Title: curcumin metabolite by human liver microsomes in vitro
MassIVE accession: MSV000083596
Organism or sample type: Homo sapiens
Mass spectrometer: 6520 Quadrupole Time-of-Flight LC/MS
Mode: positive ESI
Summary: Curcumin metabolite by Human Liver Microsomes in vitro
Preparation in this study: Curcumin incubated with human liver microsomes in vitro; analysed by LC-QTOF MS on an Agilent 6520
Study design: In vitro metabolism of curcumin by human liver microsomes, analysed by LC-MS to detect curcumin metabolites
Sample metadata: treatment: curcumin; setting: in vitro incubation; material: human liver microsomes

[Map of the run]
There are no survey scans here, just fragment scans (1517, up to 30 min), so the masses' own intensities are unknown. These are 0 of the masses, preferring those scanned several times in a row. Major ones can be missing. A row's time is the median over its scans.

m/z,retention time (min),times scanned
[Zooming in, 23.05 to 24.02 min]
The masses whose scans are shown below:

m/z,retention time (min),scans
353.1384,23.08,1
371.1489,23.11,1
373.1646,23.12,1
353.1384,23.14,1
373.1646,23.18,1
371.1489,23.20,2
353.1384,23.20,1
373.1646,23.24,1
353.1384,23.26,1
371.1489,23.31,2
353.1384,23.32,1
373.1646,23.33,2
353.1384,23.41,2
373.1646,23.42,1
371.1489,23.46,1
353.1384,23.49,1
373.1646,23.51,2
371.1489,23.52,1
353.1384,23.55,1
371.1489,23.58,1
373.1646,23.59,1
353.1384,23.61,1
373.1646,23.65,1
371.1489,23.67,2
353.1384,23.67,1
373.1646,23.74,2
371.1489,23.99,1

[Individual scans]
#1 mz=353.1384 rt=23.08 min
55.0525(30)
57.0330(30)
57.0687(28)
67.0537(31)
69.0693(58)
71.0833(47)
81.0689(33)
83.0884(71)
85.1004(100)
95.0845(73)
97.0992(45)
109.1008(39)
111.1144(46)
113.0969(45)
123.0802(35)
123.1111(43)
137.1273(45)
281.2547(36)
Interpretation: Small ions: 109.1008 C8H13+, 95.0845 C7H11+, 85.1004 C6H13+, 81.0689 C6H9+, 69.0693 C5H9+.

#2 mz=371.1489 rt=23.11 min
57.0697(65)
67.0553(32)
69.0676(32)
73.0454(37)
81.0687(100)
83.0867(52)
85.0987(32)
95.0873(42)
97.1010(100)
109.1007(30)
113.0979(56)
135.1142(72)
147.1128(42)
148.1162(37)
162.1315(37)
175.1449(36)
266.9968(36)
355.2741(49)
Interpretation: Tentative composition C21H23O6+. This scan alone may not settle the call. Much of the strong signal is not assigned to this ion.

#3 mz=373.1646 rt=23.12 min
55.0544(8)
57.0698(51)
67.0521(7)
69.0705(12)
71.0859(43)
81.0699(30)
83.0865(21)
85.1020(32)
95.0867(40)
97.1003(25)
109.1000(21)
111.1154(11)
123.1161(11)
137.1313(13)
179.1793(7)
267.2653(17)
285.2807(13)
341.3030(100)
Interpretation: Small ions: 109.1000 C8H13+, 97.1003 C7H13+, 81.0699 C6H9+, 71.0859 C5H11+, 57.0698 C4H9+.

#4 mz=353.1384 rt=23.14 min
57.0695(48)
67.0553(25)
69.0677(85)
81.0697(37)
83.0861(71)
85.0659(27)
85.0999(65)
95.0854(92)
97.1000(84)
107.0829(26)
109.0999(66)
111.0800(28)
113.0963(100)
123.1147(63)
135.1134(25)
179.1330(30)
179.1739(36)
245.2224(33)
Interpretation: Tentative composition C21H21O5+.

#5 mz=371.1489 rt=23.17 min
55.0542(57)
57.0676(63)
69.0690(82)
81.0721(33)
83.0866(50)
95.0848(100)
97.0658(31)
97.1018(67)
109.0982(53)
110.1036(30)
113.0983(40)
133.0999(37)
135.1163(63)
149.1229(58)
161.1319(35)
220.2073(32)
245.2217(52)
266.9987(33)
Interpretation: Tentative composition C21H23O6+. Much of the strong signal is not assigned to this ion.

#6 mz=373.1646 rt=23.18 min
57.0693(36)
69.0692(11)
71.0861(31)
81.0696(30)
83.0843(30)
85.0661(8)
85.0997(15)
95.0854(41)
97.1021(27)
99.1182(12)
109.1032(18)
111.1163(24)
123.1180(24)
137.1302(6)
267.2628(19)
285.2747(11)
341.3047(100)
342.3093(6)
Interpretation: Small ions: 111.1163 C8H15+, 95.0854 C7H11+, 81.0696 C6H9+, 71.0861 C5H11+, 57.0693 C4H9+.

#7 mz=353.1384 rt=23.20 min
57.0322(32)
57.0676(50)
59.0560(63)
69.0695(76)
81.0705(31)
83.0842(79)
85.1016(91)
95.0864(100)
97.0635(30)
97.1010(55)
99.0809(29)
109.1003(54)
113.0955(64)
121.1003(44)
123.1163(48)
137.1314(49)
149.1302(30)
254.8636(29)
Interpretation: Tentative composition C21H21O5+. This ion alone may not settle the call.

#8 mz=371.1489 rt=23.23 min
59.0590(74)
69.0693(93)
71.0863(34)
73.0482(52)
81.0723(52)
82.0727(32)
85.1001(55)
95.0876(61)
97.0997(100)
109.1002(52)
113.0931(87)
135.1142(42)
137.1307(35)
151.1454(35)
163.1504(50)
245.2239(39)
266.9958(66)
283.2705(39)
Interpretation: Tentative composition C21H23O6+. This scan alone may not settle the call. Much of the strong signal is not assigned to this ion.

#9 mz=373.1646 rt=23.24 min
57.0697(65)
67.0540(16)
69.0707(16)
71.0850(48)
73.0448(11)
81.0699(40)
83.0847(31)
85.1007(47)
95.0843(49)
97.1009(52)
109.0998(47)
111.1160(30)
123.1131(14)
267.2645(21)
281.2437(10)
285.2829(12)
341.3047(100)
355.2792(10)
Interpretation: Small ions: 97.1009 C7H13+, 85.1007 C6H13+, 81.0699 C6H9+, 71.0850 C5H11+, 57.0697 C4H9+.

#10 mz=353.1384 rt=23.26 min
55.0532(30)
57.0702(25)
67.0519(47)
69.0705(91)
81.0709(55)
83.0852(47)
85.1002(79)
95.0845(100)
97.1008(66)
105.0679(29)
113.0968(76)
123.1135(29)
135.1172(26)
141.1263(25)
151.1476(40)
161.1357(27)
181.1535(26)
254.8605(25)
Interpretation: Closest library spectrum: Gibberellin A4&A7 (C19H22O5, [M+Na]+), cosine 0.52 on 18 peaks; too weak to name it. Small ions: 113.0968 C7H13O+, 97.1008 C7H13+, 95.0845 C7H11+, 85.1002 C6H13+, 69.0705 C5H9+.

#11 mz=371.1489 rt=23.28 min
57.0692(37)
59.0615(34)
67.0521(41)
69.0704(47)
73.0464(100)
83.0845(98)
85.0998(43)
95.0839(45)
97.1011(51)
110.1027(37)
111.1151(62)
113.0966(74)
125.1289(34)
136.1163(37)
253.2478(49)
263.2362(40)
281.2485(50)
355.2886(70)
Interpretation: Assigned ions: 113.0966 C7H13O+, 97.1011 C7H13+, 83.0845 C6H11+, 69.0704 C5H9+, 57.0692 C4H9+. Tentative composition C21H23O6+. Much of the strong signal is not assigned to this ion.

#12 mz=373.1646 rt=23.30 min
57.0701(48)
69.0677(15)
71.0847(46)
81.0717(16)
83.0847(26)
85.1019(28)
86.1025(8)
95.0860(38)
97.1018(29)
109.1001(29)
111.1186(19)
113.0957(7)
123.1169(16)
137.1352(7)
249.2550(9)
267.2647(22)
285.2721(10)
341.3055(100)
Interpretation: Tentative composition C19H26NaO6+. The call may need more than this one scan.

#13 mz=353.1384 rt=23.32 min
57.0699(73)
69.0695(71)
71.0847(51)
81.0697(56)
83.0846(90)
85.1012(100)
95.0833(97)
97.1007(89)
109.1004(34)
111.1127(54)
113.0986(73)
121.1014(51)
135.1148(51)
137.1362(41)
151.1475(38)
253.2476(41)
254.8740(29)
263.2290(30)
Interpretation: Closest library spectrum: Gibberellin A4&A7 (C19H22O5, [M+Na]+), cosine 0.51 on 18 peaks; too weak to name it. Small ions: 97.1007 C7H13+, 85.1012 C6H13+, 83.0846 C6H11+, 69.0695 C5H9+, 57.0699 C4H9+.

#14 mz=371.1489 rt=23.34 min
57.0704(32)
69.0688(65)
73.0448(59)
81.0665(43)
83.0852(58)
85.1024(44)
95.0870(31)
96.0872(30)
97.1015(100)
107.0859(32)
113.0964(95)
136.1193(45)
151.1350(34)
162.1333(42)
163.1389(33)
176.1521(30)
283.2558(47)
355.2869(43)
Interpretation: Fragments: 113.0964 C7H13O+, 107.0859 C8H11+, 97.1015 C7H13+, 83.0852 C6H11+, 69.0688 C5H9+, 57.0704 C4H9+. Tentative composition C21H23O6+. Much of the strong signal is not assigned to this ion.

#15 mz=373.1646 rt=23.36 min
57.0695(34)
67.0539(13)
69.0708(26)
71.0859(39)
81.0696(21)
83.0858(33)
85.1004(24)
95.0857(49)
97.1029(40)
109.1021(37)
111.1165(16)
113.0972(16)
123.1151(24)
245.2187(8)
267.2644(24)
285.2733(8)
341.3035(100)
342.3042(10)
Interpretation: Small ions: 95.0857 C7H11+, 85.1004 C6H13+, 83.0858 C6H11+, 71.0859 C5H11+, 57.0695 C4H9+.

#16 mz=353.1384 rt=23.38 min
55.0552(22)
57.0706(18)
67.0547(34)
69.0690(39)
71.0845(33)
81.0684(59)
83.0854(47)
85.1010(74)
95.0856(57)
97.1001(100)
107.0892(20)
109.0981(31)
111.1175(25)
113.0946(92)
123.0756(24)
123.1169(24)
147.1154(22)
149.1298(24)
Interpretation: Small ions: 97.1001 C7H13+, 95.0856 C7H11+, 85.1010 C6H13+, 83.0854 C6H11+, 69.0690 C5H9+.

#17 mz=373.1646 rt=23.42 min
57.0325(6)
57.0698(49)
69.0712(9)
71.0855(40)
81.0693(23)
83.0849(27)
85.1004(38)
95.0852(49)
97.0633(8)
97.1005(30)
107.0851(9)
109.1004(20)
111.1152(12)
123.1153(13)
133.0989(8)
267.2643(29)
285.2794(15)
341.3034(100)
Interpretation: Small ions: 97.1005 C7H13+, 95.0852 C7H11+, 85.1004 C6H13+, 71.0855 C5H11+, 57.0698 C4H9+.

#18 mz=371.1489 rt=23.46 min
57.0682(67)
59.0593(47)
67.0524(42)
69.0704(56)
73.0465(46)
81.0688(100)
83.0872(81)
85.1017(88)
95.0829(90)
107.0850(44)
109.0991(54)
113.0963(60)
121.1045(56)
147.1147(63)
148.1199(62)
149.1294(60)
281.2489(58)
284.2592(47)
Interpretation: Fragment formulas: 85.1017 C6H13+, 81.0688 C6H9+. Tentative composition C21H23O6+. Much of the strong signal is not assigned to this ion.

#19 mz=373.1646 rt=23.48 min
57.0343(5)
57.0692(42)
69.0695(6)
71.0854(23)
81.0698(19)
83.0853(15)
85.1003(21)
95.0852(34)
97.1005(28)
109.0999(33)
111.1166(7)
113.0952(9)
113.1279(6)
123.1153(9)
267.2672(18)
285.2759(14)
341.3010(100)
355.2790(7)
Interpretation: Small ions: 97.1005 C7H13+, 95.0852 C7H11+, 85.1003 C6H13+, 71.0854 C5H11+, 57.0692 C4H9+.

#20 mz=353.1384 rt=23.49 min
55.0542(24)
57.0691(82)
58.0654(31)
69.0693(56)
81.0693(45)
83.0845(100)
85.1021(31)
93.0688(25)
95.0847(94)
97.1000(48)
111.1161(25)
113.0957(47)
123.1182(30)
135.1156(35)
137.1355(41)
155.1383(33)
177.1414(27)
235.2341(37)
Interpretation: Assigned product ions: 95.0847 C7H11+, 83.0845 C6H11+. Tentative composition C21H21O5+.

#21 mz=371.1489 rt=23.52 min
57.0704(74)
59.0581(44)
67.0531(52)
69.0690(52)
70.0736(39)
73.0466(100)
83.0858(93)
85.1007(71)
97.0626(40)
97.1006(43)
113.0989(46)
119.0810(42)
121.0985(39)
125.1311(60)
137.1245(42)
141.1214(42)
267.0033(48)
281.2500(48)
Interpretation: Small ions: 97.1006 C7H13+, 85.1007 C6H13+, 83.0858 C6H11+, 69.0690 C5H9+, 57.0704 C4H9+.

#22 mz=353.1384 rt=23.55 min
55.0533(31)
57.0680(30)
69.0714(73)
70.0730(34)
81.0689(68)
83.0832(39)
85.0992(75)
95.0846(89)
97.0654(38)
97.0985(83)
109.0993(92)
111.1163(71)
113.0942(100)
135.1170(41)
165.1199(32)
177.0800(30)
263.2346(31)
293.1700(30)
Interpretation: Small ions: 135.1170 C10H15+, 111.1163 C8H15+, 97.0654 C6H9O+, 95.0846 C7H11+, 81.0689 C6H9+.

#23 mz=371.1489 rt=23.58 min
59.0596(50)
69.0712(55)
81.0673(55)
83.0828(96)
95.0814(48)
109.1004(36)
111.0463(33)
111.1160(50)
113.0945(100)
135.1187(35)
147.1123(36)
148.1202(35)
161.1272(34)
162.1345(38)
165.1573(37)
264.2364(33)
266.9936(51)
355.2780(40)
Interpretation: Small ions: 147.1123 C6H15N2O2+, 111.1160 C8H15+, 109.1004 C8H13+, 59.0596 C2H7N2+.

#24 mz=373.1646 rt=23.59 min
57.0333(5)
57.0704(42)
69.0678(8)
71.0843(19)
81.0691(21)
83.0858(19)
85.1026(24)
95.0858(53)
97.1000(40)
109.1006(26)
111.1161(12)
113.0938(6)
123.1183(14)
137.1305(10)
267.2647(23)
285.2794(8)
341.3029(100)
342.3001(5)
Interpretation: Small ions: 109.1006 C8H13+, 97.1000 C7H13+, 95.0858 C7H11+, 81.0691 C6H9+, 57.0704 C4H9+.

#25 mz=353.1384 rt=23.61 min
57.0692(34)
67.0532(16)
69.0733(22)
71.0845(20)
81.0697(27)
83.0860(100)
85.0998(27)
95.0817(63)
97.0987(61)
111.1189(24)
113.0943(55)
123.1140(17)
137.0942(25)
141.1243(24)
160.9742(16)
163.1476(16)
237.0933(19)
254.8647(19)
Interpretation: Peaks explained: 83.0860 C6H11+, 81.0697 C6H9+, 71.0845 C5H11+, 67.0532 C5H7+, 57.0692 C4H9+. Tentative composition C21H21O5+. Much of the strong signal is not assigned to this ion.

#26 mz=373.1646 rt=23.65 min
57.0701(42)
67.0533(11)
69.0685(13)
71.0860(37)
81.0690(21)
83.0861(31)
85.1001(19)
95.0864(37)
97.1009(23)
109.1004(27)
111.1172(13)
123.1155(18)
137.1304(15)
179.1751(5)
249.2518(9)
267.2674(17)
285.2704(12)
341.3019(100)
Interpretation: Small ions: 109.1004 C8H13+, 97.1009 C7H13+, 83.0861 C6H11+, 71.0860 C5H11+, 57.0701 C4H9+.

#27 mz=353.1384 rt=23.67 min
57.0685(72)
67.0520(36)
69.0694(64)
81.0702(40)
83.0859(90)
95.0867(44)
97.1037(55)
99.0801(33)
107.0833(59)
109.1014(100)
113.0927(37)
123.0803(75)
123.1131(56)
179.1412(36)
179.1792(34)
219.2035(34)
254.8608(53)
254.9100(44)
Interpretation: Small ions: 123.0803 C8H11O+, 109.1014 C8H13+, 83.0859 C6H11+, 81.0702 C6H9+, 69.0694 C5H9+.

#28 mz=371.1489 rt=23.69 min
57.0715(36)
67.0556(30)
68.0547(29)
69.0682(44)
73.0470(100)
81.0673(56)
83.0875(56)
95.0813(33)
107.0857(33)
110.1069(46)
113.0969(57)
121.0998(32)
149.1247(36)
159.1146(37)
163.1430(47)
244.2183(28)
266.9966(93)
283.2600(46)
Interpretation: Small ions: 163.1430 C7H19N2O2+, 107.0857 C8H11+.

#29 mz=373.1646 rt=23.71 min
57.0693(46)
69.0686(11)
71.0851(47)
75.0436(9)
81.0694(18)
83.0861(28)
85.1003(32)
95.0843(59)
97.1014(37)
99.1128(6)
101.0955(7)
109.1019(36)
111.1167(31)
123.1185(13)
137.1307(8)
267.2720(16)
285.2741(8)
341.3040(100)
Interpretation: Small ions: 111.1167 C8H15+, 97.1014 C7H13+, 85.1003 C6H13+, 71.0851 C5H11+, 57.0693 C4H9+.

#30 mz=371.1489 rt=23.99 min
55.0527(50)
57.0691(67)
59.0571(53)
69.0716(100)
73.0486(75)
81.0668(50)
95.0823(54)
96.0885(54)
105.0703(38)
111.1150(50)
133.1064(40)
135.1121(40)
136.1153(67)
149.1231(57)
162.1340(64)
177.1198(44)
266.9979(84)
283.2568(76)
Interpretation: Small ions: 135.1121 C5H15N2O2+, 105.0703 C8H9+, 57.0691 C4H9+.

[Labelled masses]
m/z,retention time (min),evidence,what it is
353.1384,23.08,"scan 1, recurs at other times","no label (perhaps background, or a peak's tail)"
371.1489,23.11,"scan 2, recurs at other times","tentatively C21H23O6+ (the spectrum may be mixed) (perhaps background, or a peak's tail)"
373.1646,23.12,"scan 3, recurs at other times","no label (perhaps background, or a peak's tail)"
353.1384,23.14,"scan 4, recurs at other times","tentatively C21H21O5+ (perhaps background, or a peak's tail)"
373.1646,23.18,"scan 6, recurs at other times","no label (perhaps background, or a peak's tail)"
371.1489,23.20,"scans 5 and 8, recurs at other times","tentatively C21H23O6+ (the spectrum may be mixed) (perhaps background, or a peak's tail)"
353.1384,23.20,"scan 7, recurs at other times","tentatively C21H21O5+ (perhaps background, or a peak's tail)"
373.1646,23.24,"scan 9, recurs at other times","no label (perhaps background, or a peak's tail)"
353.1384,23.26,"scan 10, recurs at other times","no label (perhaps background, or a peak's tail)"
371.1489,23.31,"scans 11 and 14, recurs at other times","tentatively C21H23O6+ (the spectrum may be mixed) (perhaps background, or a peak's tail)"
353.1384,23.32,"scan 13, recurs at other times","no label (perhaps background, or a peak's tail)"
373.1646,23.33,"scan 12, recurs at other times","tentatively C19H26NaO6+ (perhaps background, or a peak's tail)"
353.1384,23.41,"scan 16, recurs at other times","no label (perhaps background, or a peak's tail)"
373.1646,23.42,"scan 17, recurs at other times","no label (perhaps background, or a peak's tail)"
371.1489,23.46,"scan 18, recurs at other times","tentatively C21H23O6+ (the spectrum may be mixed) (perhaps background, or a peak's tail)"
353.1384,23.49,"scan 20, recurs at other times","tentatively C21H21O5+ (perhaps background, or a peak's tail)"
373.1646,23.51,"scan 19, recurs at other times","no label (perhaps background, or a peak's tail)"
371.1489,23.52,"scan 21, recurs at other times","no label (perhaps background, or a peak's tail)"
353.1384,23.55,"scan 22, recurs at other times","no label (perhaps background, or a peak's tail)"
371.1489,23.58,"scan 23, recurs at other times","no label (perhaps background, or a peak's tail)"
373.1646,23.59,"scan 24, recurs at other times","no label (perhaps background, or a peak's tail)"
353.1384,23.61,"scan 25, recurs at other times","tentatively C21H21O5+ (the spectrum may be mixed) (perhaps background, or a peak's tail)"
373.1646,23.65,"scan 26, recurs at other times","no label (perhaps background, or a peak's tail)"
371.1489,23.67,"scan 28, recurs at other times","no label (perhaps background, or a peak's tail)"
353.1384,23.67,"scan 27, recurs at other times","no label (perhaps background, or a peak's tail)"
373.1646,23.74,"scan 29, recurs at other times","no label (perhaps background, or a peak's tail)"
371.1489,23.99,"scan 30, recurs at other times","no label (perhaps background, or a peak's tail)"